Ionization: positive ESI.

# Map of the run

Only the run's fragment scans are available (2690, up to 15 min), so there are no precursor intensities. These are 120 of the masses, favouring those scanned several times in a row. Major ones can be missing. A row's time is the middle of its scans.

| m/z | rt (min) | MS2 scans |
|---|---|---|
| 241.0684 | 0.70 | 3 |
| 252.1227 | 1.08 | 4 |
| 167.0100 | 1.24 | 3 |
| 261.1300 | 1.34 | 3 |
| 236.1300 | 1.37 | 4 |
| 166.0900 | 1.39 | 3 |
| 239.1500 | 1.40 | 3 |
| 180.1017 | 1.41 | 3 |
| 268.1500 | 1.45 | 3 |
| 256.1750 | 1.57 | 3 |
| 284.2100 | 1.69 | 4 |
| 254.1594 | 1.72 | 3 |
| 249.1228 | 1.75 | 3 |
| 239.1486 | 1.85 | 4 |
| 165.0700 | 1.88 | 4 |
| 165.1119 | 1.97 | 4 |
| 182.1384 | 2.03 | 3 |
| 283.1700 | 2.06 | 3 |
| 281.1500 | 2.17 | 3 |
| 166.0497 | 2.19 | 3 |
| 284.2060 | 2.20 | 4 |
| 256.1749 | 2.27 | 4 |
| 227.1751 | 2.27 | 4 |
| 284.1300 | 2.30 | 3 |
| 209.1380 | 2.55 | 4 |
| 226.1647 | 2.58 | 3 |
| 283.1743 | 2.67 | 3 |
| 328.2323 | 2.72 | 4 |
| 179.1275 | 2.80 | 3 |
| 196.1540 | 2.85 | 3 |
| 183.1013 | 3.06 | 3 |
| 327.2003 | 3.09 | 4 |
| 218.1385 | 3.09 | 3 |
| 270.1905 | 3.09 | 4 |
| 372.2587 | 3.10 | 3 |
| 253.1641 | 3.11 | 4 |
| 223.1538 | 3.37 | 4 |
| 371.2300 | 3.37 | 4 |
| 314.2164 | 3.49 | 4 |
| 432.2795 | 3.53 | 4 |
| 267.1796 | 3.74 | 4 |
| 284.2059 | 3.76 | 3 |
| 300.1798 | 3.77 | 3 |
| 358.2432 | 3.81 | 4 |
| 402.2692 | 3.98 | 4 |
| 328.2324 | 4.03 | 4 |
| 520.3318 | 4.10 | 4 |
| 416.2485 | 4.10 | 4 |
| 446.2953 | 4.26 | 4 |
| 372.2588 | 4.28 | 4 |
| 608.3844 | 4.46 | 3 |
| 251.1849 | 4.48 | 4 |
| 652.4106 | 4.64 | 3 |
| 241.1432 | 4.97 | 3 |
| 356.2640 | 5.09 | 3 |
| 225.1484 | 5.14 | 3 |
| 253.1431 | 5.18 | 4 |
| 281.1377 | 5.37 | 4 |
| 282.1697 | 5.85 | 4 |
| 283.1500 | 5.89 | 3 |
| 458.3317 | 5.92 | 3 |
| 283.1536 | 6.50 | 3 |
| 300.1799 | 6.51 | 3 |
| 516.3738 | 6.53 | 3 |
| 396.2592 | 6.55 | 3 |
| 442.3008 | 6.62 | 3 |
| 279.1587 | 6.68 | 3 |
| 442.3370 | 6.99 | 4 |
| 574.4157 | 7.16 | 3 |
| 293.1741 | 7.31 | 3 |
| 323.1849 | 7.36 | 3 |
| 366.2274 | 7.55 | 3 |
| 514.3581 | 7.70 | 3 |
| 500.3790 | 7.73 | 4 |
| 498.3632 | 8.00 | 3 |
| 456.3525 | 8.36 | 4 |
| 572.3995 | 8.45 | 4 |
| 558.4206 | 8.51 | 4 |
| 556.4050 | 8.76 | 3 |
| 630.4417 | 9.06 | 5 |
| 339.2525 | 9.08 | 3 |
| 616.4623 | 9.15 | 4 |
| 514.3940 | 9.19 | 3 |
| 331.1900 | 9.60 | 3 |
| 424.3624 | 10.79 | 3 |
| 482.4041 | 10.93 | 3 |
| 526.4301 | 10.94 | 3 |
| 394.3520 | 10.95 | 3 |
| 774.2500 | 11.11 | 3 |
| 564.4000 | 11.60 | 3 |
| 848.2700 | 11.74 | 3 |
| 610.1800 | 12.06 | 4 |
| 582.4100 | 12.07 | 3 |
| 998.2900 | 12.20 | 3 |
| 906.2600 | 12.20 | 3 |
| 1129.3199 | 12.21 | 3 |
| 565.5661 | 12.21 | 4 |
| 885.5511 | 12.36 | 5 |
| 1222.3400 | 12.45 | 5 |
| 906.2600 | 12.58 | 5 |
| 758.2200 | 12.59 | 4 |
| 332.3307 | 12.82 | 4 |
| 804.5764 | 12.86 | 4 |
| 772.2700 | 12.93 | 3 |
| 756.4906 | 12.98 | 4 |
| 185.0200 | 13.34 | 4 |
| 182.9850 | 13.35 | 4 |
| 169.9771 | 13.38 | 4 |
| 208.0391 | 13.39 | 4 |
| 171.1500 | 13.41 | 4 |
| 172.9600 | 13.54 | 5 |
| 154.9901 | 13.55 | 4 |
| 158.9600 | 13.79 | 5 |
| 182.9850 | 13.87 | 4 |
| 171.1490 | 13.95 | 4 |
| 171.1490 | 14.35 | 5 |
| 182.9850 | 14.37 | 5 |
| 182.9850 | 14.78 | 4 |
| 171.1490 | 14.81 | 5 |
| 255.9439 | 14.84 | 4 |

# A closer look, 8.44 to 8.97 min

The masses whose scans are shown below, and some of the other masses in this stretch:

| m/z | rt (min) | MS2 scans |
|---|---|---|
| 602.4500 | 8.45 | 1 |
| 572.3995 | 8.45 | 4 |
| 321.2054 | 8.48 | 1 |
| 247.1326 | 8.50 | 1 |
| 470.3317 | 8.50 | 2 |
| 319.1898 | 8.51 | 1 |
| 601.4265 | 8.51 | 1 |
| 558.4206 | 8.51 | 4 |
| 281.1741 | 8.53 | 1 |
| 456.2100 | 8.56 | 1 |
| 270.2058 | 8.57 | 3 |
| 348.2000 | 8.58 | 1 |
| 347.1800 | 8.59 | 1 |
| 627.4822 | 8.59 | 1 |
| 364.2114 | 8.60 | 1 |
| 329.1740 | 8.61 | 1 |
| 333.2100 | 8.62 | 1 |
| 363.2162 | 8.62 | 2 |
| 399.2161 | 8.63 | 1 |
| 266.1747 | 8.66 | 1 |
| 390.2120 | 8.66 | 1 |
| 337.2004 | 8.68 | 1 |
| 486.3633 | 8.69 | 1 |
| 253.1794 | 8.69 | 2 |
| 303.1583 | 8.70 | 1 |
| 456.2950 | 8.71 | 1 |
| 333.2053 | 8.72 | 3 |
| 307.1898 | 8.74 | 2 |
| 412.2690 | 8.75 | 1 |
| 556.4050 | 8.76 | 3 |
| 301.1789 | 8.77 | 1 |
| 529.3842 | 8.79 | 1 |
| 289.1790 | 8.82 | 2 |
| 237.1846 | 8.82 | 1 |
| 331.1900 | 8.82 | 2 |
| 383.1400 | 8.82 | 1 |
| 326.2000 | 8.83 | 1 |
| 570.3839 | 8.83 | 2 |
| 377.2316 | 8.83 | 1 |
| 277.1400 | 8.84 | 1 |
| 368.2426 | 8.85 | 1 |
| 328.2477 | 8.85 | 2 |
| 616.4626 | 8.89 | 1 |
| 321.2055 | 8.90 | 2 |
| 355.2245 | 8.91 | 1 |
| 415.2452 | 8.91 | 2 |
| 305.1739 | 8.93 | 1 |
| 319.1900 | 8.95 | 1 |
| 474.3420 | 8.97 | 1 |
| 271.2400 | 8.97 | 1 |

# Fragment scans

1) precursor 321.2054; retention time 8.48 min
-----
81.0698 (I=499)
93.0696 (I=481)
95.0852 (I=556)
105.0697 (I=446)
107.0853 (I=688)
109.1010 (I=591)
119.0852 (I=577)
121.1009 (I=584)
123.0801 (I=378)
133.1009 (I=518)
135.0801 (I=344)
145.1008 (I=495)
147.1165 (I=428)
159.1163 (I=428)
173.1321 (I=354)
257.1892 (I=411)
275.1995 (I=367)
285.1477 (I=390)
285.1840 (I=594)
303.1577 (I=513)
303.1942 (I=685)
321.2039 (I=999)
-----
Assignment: Composition C19H29O4+; not identified further.
Peak assignments: 321.2039 precursor; 303.1942 C19H27O3+ (H2O lost); 285.1840 C19H25O2+ (2 H2O lost); 275.1995 C18H27O2+ (CH2O2 lost); 257.1892 C18H25O+ (CH2O2 + H2O lost); 173.1321 C13H17+; 147.1165 C11H15+; 135.0801 C9H11O+; 123.0801 C8H11O+; 119.0852 C9H11+; 109.1010 C8H13+; 107.0853 C8H11+; 105.0697 C8H9+; 95.0852 C7H11+; 93.0696 C7H9+; 81.0698 C6H9+

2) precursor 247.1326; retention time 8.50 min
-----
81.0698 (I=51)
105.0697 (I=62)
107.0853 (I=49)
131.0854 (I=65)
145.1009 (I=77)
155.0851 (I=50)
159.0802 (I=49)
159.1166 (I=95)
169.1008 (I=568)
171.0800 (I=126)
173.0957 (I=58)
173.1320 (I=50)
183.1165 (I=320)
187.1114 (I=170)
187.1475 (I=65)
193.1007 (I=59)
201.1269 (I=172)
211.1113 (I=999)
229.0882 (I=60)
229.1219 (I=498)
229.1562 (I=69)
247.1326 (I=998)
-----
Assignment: Composition C15H19O3+; not identified further.
Peak assignments: 247.1326 precursor; 229.1219 C15H17O2+ (H2O lost); 211.1113 C15H15O+ (2 H2O lost); 201.1269 C14H17O+ (CH2O2 lost); 193.1007 C15H13+ (3 H2O lost); 187.1114 C13H15O+ (C2H4O2 lost); 183.1165 C14H15+ (CH2O2 + H2O lost); 173.1320 C13H17+ (C2H2O3 lost); 173.0957 C12H13O+ (C3H6O2 lost); 171.0800 C12H11O+ (C3H8O2 lost); 169.1008 C13H13+ (C2H6O3 lost); 159.0802 C11H11O+ (C4H8O2 lost); 155.0851 C12H11+ (C3H8O3 lost); 131.0854 C10H11+; 107.0853 C8H11+; 105.0697 C8H9+; 81.0698 C6H9+

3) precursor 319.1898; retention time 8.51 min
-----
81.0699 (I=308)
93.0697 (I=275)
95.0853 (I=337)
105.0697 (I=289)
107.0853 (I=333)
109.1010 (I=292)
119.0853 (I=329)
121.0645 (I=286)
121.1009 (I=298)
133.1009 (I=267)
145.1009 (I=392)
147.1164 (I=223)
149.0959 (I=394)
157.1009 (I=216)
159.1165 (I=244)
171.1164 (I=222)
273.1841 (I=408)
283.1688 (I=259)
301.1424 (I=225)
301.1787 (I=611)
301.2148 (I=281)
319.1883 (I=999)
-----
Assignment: Composition C19H27O4+; not identified further.
Peak assignments: 319.1883 precursor; 301.1787 C19H25O3+ (H2O lost); 283.1688 C19H23O2+ (2 H2O lost); 273.1841 C18H25O2+ (CH2O2 lost); 171.1164 C13H15+; 157.1009 C12H13+; 149.0959 C10H13O+; 147.1164 C11H15+; 121.0645 C8H9O+; 119.0853 C9H11+; 109.1010 C8H13+; 107.0853 C8H11+; 105.0697 C8H9+; 95.0853 C7H11+; 93.0697 C7H9+; 81.0699 C6H9+

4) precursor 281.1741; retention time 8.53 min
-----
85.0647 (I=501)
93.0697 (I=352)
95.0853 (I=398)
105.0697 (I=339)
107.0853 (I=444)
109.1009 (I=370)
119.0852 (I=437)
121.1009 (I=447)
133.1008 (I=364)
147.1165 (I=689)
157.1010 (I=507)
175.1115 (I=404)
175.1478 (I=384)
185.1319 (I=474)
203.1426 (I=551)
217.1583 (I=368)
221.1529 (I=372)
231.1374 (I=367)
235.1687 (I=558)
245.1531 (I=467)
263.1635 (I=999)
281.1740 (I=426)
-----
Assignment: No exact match. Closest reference: Dihydroartemisinin, CC1CCC2C(C)C(O)OC3OC4(C)CCC1C32OO4 ([M+H-H2O]+ 267.1591), shifted by +14.0157 (+CH2). (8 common, 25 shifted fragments) That gives C16H25O4+. The formula is firmer than the structure.
Peak assignments: 281.1740 precursor; 263.1635 C16H23O3+ (H2O lost); 245.1531 C16H21O2+ (2 H2O lost); 235.1687 C15H23O2+ (CH2O2 lost); 231.1374 C15H19O2+; 221.1529 C14H21O2+ (C2H4O2 lost); 217.1583 C15H21O+ (CH2O2 + H2O lost); 203.1426 C14H19O+ (C2H6O3 lost); 185.1319 C14H17+; 175.1478 C13H19+; 175.1115 C12H15O+; 147.1165 C11H15+; 119.0852 C9H11+; 109.1009 C8H13+; 107.0853 C8H11+; 105.0697 C8H9+; 95.0853 C7H11+; 93.0697 C7H9+; 85.0647 C5H9O+

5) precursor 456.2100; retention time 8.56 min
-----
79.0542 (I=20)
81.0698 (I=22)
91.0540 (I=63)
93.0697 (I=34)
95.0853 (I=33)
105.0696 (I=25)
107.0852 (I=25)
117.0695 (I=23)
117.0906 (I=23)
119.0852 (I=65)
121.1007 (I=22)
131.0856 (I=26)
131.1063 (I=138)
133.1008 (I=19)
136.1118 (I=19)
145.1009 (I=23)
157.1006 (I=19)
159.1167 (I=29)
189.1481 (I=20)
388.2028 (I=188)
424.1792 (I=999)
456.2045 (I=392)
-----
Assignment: By mass alone: 131.1063 C7H15O2+, 119.0852 C9H11+, 91.0540 C7H7+. No confident formula. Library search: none.

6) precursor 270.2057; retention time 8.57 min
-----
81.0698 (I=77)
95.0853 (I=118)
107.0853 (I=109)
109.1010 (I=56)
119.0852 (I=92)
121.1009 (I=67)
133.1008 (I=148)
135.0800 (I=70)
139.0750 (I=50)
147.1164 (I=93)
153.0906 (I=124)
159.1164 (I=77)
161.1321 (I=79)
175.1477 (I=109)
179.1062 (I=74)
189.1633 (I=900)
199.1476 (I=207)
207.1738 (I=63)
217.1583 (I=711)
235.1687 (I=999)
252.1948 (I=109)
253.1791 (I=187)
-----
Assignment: Ion C15H28NO3+, likely [M+NH4]+ of C15H24O3; structure open.
Peak assignments: 253.1791 C15H25O3+ (NH3 lost); 252.1948 C15H26NO2+ (H2O lost); 235.1687 C15H23O2+ (H2O + NH3 lost); 217.1583 C15H21O+ (2 H2O + NH3 lost); 207.1738 C14H23O+ (CH5NO2 lost); 199.1476 C15H19+; 189.1633 C14H21+; 175.1477 C13H19+; 161.1321 C12H17+; 153.0906 C9H13O2+; 147.1164 C11H15+; 139.0750 C8H11O2+; 135.0800 C9H11O+; 119.0852 C9H11+; 109.1010 C8H13+; 107.0853 C8H11+; 95.0853 C7H11+; 81.0698 C6H9+

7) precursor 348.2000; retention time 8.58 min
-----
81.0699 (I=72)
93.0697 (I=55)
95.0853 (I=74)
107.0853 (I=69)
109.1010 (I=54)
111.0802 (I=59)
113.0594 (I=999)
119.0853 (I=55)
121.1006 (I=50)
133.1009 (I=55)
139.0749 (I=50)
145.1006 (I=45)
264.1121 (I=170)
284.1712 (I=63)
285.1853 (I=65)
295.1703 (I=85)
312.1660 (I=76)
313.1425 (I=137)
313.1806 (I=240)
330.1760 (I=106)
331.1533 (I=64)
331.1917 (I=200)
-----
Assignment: [M+NH4]+ of C16H26O7; a weak lead is Tetraethylene glycol dimethacrylate, C=C(C)C(=O)OCCOCCOCCOCCOC(=O)C(=C)C or something close to it.
Peak assignments: 139.0749 C8H11O2+; 119.0853 C9H11+; 113.0594 C6H9O2+; 111.0802 C7H11O+; 109.1010 C8H13+; 107.0853 C8H11+; 95.0853 C7H11+; 93.0697 C7H9+; 81.0699 C6H9+
Possible structures for C16H26O7 [M+NH4]+ (probability): 0.34 Tetraethylene glycol dimethacrylate, C=C(C)C(=O)OCCOCCOCCOCCOC(=O)C(=C)C; 0.04 CC=CC(=O)OCCOCCOCCOCCOC(=O)C=CC; 0.62 not listed

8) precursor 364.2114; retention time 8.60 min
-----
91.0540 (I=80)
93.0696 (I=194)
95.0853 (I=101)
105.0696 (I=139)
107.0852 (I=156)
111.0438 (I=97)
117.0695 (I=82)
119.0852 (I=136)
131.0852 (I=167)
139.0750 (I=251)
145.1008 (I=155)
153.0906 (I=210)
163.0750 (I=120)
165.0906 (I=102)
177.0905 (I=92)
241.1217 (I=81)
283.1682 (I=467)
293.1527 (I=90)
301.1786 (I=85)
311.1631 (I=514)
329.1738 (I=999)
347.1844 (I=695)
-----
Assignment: Ion C20H30NO5+, likely [M+NH4]+ of C20H26O5; structure open.
Peak assignments: 347.1844 C20H27O5+ (NH3 lost); 329.1738 C20H25O4+ (H2O + NH3 lost); 311.1631 C20H23O3+ (2 H2O + NH3 lost); 301.1786 C19H25O3+ (CH5NO2 lost); 293.1527 C20H21O2+; 283.1682 C19H23O2+; 177.0905 C11H13O2+; 165.0906 C10H13O2+; 163.0750 C10H11O2+; 153.0906 C9H13O2+; 139.0750 C8H11O2+; 131.0852 C10H11+; 119.0852 C9H11+; 117.0695 C9H9+; 111.0438 C6H7O2+; 107.0852 C8H11+; 105.0696 C8H9+; 95.0853 C7H11+; 93.0696 C7H9+; 91.0540 C7H7+

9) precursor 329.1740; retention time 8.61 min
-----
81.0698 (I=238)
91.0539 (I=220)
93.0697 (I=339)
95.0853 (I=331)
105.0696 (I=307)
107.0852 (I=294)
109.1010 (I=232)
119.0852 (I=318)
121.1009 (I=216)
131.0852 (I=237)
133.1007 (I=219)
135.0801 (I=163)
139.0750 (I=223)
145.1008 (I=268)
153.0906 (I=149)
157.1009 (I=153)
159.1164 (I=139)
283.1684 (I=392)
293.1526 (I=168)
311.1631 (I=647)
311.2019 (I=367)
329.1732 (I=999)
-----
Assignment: Comes out with scan 8, and together they fit one molecule, C20H26O5, as [M+NH4]+ there and [M+H-H2O]+ here. So this ion is probably C20H25O4+.
Peak assignments: 329.1732 precursor; 311.1631 C20H23O3+ (H2O lost); 293.1526 C20H21O2+ (2 H2O lost); 283.1684 C19H23O2+ (CH2O2 lost); 157.1009 C12H13+; 153.0906 C9H13O2+; 139.0750 C8H11O2+; 135.0801 C9H11O+; 131.0852 C10H11+; 119.0852 C9H11+; 109.1010 C8H13+; 107.0852 C8H11+; 105.0696 C8H9+; 95.0853 C7H11+; 93.0697 C7H9+; 91.0539 C7H7+; 81.0698 C6H9+

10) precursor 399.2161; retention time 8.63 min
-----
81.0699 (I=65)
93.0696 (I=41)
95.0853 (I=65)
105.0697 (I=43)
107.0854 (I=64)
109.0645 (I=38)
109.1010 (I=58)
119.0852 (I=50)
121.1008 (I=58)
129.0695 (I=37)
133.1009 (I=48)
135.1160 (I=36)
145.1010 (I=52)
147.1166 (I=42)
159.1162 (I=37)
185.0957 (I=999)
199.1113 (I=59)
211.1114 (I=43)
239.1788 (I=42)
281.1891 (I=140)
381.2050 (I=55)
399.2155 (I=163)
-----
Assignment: Composition C24H31O5+; not identified further.
Peak assignments: 399.2155 precursor; 381.2050 C24H29O4+ (H2O lost); 281.1891 C20H25O+; 239.1788 C18H23+; 211.1114 C15H15O+; 199.1113 C14H15O+; 185.0957 C13H13O+; 147.1166 C11H15+; 119.0852 C9H11+; 109.1010 C8H13+; 107.0854 C8H11+; 105.0697 C8H9+; 95.0853 C7H11+; 93.0696 C7H9+; 81.0699 C6H9+

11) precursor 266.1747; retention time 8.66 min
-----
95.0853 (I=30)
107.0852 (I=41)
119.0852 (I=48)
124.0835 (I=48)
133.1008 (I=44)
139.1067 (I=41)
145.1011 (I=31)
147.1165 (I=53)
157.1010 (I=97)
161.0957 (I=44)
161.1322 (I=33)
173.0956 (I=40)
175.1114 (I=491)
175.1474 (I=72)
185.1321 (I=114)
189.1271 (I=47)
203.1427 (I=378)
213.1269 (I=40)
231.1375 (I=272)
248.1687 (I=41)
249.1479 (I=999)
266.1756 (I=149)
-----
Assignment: Ion C15H24NO3+, likely [M+NH4]+ of C15H20O3; structure open.
Peak assignments: 266.1756 precursor; 249.1479 C15H21O3+ (NH3 lost); 231.1375 C15H19O2+ (H2O + NH3 lost); 213.1269 C15H17O+ (2 H2O + NH3 lost); 203.1427 C14H19O+ (CH5NO2 lost); 189.1271 C13H17O+ (C2H7NO2 lost); 185.1321 C14H17+; 175.1474 C13H19+ (C2H5NO3 lost); 175.1114 C12H15O+ (C3H9NO2 lost); 161.0957 C11H13O+; 157.1010 C12H13+; 147.1165 C11H15+; 119.0852 C9H11+; 107.0852 C8H11+

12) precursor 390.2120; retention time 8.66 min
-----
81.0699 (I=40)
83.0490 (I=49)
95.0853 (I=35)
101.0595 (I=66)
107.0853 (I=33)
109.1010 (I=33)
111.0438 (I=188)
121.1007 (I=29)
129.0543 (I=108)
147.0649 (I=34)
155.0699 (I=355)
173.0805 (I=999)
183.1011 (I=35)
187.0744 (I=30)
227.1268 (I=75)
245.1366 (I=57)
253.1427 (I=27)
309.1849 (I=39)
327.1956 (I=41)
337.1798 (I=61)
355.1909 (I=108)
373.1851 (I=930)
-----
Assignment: Ion C18H32NO8+, likely [M+NH4]+ of C18H28O8; structure open.
Peak assignments: 373.1851 C18H29O8+ (NH3 lost); 227.1268 C12H19O4+; 173.0805 C8H13O4+; 155.0699 C8H11O3+; 129.0543 C6H9O3+; 111.0438 C6H7O2+; 101.0595 C5H9O2+; 83.0490 C5H7O+
Possible structures for C18H28O8 [M+NH4]+ (probability): 0.11 O=C1CCCCC(=O)OCCOC(=O)CCCCC(=O)OCCCCO1 (in silico); 0.89 not listed

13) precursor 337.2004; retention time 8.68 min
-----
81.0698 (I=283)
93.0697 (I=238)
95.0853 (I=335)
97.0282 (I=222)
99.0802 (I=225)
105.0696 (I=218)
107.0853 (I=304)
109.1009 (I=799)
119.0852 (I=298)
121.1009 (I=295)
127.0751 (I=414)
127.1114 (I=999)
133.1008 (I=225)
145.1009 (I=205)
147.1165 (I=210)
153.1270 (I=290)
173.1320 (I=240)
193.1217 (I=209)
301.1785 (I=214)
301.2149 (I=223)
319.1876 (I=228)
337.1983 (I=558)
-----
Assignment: Composition C19H29O5+; not identified further.
Peak assignments: 337.1983 precursor; 301.1785 C19H25O3+ (2 H2O lost); 193.1217 C12H17O2+; 173.1320 C13H17+; 153.1270 C10H17O+; 147.1165 C11H15+; 127.1114 C8H15O+; 127.0751 C7H11O2+; 119.0852 C9H11+; 109.1009 C8H13+; 107.0853 C8H11+; 105.0696 C8H9+; 99.0802 C6H11O+; 97.0282 C5H5O2+; 95.0853 C7H11+; 93.0697 C7H9+; 81.0698 C6H9+

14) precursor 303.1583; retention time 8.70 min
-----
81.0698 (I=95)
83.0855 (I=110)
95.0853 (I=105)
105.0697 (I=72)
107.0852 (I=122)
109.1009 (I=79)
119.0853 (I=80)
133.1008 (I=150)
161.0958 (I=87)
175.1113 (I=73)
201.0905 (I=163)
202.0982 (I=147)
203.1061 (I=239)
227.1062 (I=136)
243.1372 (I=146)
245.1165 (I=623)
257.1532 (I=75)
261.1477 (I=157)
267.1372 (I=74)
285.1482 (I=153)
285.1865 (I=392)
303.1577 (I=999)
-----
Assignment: Composition C18H23O4+; not identified further.
Peak assignments: 303.1577 precursor; 285.1482 C18H21O3+ (H2O lost); 267.1372 C18H19O2+ (2 H2O lost); 261.1477 C16H21O3+ (C2H2O lost); 257.1532 C17H21O2+ (CH2O2 lost); 245.1165 C15H17O3+ (C3H6O lost); 243.1372 C16H19O2+ (C2H4O2 lost); 227.1062 C15H15O2+ (C3H8O2 lost); 203.1061 C13H15O2+; 202.0982 C13H14O2+•; 201.0905 C13H13O2+; 175.1113 C12H15O+; 161.0958 C11H13O+; 119.0853 C9H11+; 109.1009 C8H13+; 107.0852 C8H11+; 105.0697 C8H9+; 95.0853 C7H11+; 83.0855 C6H11+; 81.0698 C6H9+

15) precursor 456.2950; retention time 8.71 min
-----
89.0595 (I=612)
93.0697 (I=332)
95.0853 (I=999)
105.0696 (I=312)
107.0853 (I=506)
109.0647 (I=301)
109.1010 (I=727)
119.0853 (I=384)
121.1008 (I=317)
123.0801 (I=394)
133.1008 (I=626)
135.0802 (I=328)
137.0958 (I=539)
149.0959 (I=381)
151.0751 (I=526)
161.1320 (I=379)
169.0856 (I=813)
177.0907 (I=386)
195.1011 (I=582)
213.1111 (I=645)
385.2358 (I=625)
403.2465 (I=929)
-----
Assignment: Ion C24H42NO7+, likely [M+NH4]+ of C24H38O7; structure open.
Peak assignments: 403.2465 C24H35O5+ (2 H2O + NH3 lost); 385.2358 C24H33O4+; 213.1111 C11H17O4+; 195.1011 C11H15O3+; 177.0907 C11H13O2+; 169.0856 C9H13O3+; 161.1320 C12H17+; 151.0751 C9H11O2+; 149.0959 C10H13O+; 137.0958 C9H13O+; 135.0802 C9H11O+; 123.0801 C8H11O+; 119.0853 C9H11+; 109.1010 C8H13+; 109.0647 C7H9O+; 107.0853 C8H11+; 105.0696 C8H9+; 95.0853 C7H11+; 93.0697 C7H9+

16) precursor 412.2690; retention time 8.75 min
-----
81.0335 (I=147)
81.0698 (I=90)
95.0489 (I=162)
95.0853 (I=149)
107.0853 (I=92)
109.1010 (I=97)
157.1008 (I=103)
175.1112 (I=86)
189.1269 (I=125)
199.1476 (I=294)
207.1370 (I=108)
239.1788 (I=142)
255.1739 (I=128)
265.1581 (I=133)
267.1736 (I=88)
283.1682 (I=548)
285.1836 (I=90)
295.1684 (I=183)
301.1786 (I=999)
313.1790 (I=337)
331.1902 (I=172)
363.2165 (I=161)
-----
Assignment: Ion C22H38NO6+, likely [M+NH4]+ of C22H34O6; structure open.
Peak assignments: 363.2165 C21H31O5+; 331.1902 C20H27O4+; 313.1790 C20H25O3+; 301.1786 C19H25O3+; 295.1684 C20H23O2+; 285.1836 C19H25O2+; 283.1682 C19H23O2+; 267.1736 C19H23O+; 265.1581 C19H21O+; 207.1370 C13H19O2+; 199.1476 C15H19+; 189.1269 C13H17O+; 175.1112 C12H15O+; 157.1008 C12H13+; 109.1010 C8H13+; 107.0853 C8H11+; 95.0853 C7H11+; 95.0489 C6H7O+; 81.0698 C6H9+; 81.0335 C5H5O+

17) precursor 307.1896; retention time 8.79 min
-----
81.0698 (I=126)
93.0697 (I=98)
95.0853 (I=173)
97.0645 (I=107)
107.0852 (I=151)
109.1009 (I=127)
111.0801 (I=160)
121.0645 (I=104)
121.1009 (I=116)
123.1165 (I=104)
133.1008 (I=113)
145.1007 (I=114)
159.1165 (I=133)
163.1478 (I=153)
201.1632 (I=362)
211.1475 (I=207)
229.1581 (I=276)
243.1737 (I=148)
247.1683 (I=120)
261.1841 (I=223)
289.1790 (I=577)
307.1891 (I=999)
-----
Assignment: Composition C18H27O4+; not identified further.
Peak assignments: 307.1891 precursor; 289.1790 C18H25O3+ (H2O lost); 261.1841 C17H25O2+ (CH2O2 lost); 247.1683 C16H23O2+ (C2H4O2 lost); 243.1737 C17H23O+ (CH2O2 + H2O lost); 229.1581 C16H21O+ (C2H6O3 lost); 211.1475 C16H19+; 201.1632 C15H21+; 163.1478 C12H19+; 123.1165 C9H15+; 121.0645 C8H9O+; 111.0801 C7H11O+; 109.1009 C8H13+; 107.0852 C8H11+; 97.0645 C6H9O+; 95.0853 C7H11+; 93.0697 C7H9+; 81.0698 C6H9+

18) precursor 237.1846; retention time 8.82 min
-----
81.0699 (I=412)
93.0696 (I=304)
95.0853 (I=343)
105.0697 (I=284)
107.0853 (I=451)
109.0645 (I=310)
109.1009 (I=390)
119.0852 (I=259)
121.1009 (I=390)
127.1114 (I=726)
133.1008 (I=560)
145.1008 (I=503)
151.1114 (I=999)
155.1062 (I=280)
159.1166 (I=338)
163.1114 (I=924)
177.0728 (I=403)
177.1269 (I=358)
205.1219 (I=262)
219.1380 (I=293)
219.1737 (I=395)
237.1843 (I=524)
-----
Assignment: Ion C15H25O2+, likely [M+H]+ of C15H24O2; structure open.
Peak assignments: 237.1843 precursor; 219.1737 C15H23O+ (H2O lost); 177.1269 C12H17O+ (C3H8O lost); 163.1114 C11H15O+ (C4H10O lost); 155.1062 C9H15O2+ (C6H10 lost); 151.1114 C10H15O+ (C5H10O lost); 127.1114 C8H15O+; 119.0852 C9H11+; 109.1009 C8H13+; 109.0645 C7H9O+; 107.0853 C8H11+; 105.0697 C8H9+; 95.0853 C7H11+; 93.0696 C7H9+; 81.0699 C6H9+

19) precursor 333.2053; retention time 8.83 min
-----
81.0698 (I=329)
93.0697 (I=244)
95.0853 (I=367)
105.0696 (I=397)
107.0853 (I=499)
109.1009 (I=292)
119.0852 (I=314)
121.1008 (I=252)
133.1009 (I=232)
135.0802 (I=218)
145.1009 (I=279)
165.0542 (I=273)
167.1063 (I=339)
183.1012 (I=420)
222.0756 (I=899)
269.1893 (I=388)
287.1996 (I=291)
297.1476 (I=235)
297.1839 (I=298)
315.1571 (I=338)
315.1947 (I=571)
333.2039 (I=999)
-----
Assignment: Ion C20H29O4+, likely [M+H]+ of C20H28O4; structure open.
Peak assignments: 333.2039 precursor; 315.1947 C20H27O3+ (H2O lost); 297.1839 C20H25O2+ (2 H2O lost); 287.1996 C19H27O2+ (CH2O2 lost); 269.1893 C19H25O+ (CH2O2 + H2O lost); 183.1012 C10H15O3+; 167.1063 C10H15O2+; 165.0542 C9H9O3+; 135.0802 C9H11O+; 119.0852 C9H11+; 109.1009 C8H13+; 107.0853 C8H11+; 105.0696 C8H9+; 95.0853 C7H11+; 93.0697 C7H9+; 81.0698 C6H9+

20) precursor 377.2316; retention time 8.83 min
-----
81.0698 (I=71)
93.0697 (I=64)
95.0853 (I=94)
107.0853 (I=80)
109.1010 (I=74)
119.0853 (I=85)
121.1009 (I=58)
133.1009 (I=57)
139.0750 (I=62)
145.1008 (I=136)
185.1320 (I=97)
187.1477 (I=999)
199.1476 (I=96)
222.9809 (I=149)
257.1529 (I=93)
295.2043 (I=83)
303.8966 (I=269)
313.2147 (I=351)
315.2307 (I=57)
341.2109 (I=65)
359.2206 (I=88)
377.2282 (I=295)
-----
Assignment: Composition C22H33O5+; not identified further.
Peak assignments: 377.2282 precursor; 359.2206 C22H31O4+ (H2O lost); 341.2109 C22H29O3+ (2 H2O lost); 315.2307 C21H31O2+ (CH2O3 lost); 313.2147 C21H29O2+ (CH2O2 + H2O lost); 295.2043 C21H27O+; 257.1529 C17H21O2+; 199.1476 C15H19+; 187.1477 C14H19+; 185.1320 C14H17+; 139.0750 C8H11O2+; 119.0853 C9H11+; 109.1010 C8H13+; 107.0853 C8H11+; 95.0853 C7H11+; 93.0697 C7H9+; 81.0698 C6H9+

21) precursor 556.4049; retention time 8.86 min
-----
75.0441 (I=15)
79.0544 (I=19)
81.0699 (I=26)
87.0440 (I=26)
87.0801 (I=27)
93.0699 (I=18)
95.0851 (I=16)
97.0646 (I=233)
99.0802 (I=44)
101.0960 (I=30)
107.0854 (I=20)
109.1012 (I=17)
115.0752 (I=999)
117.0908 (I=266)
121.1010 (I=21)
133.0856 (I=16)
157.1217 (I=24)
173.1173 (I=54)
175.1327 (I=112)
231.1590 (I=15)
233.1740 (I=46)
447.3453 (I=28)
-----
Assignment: Ion C27H58NO10+, likely [M+NH4]+ of C27H54O10; structure open.
Peak assignments: 233.1740 C12H25O4+; 175.1327 C9H19O3+; 173.1173 C9H17O3+; 117.0908 C6H13O2+; 115.0752 C6H11O2+; 99.0802 C6H11O+; 97.0646 C6H9O+

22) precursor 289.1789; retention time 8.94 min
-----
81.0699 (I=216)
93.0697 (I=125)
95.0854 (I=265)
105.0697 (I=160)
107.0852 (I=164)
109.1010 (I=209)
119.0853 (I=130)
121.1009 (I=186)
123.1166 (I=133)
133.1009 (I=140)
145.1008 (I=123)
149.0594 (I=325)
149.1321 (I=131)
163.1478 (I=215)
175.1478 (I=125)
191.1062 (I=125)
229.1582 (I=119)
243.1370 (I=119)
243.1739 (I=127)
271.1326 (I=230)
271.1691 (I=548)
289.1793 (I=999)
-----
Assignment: Composition C18H25O3+; not identified further.
Peak assignments: 289.1793 precursor; 271.1691 C18H23O2+ (H2O lost); 243.1739 C17H23O+ (CH2O2 lost); 243.1370 C16H19O2+ (C2H6O lost); 229.1582 C16H21O+ (C2H4O2 lost); 191.1062 C12H15O2+ (C6H10O lost); 175.1478 C13H19+; 163.1478 C12H19+; 149.1321 C11H17+; 149.0594 C9H9O2+; 123.1166 C9H15+; 119.0853 C9H11+; 109.1010 C8H13+; 107.0852 C8H11+; 105.0697 C8H9+; 95.0854 C7H11+; 93.0697 C7H9+; 81.0699 C6H9+

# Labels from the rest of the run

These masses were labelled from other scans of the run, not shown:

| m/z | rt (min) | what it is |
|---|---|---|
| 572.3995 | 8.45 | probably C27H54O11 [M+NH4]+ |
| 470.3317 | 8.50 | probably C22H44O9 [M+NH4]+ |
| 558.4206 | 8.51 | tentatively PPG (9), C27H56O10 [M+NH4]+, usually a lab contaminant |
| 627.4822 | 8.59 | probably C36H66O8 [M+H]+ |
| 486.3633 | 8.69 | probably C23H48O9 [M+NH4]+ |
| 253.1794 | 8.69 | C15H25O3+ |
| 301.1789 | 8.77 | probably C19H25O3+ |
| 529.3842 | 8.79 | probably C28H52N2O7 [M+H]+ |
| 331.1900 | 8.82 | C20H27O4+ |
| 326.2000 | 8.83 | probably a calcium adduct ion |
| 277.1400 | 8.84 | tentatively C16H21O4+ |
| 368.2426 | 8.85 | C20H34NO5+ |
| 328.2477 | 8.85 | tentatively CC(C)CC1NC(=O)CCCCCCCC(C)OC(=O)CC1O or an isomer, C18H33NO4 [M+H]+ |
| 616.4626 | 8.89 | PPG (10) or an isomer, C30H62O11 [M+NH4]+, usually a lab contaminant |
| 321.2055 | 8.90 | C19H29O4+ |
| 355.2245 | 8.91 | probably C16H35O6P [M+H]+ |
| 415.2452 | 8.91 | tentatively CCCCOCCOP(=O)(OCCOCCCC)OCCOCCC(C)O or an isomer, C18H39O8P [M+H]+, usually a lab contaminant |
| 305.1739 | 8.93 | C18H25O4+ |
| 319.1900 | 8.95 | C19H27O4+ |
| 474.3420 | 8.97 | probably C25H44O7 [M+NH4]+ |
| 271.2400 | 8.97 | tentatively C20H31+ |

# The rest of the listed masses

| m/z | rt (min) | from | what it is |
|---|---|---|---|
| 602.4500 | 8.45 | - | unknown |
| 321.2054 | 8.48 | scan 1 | C19H29O4+ |
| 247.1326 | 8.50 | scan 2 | C15H19O3+ |
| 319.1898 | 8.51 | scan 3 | C19H27O4+ |
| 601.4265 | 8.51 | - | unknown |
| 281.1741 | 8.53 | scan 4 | C16H25O4+ |
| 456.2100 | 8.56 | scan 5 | unknown |
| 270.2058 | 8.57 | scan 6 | probably C15H24O3 [M+NH4]+ |
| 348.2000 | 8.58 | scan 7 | tentatively Tetraethylene glycol dimethacrylate or an isomer, C16H26O7 [M+NH4]+, usually a lab contaminant |
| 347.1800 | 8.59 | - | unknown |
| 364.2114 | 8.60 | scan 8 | probably C20H26O5 [M+NH4]+ |
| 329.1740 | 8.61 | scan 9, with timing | probably [M+H-H2O]+ of the molecule that gives 364.2114 (C20H26O5) |
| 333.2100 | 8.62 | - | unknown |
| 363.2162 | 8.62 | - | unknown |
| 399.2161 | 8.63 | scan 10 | C24H31O5+ |
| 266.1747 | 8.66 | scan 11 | probably C15H20O3 [M+NH4]+ |
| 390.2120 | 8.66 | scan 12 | probably C18H28O8 [M+NH4]+ |
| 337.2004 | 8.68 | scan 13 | C19H29O5+ |
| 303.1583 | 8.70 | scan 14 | C18H23O4+ |
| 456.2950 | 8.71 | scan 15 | probably C24H38O7 [M+NH4]+ |
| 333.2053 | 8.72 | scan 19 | probably C20H28O4 [M+H]+ |
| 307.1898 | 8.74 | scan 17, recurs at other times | C18H27O4+ (perhaps background, or a peak's tail) |
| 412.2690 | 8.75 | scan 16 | probably C22H34O6 [M+NH4]+ |
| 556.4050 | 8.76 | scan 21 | probably C27H54O10 [M+NH4]+ |
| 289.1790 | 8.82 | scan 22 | C18H25O3+ |
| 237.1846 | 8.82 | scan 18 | probably C15H24O2 [M+H]+ |
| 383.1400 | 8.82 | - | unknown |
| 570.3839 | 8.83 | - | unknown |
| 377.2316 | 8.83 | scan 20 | C22H33O5+ |

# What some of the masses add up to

- At 8.60 min, 2 masses probably come from one molecule, C20H26O5: 364.2114 [M+NH4]+ and 329.1740 [M+H-H2O]+.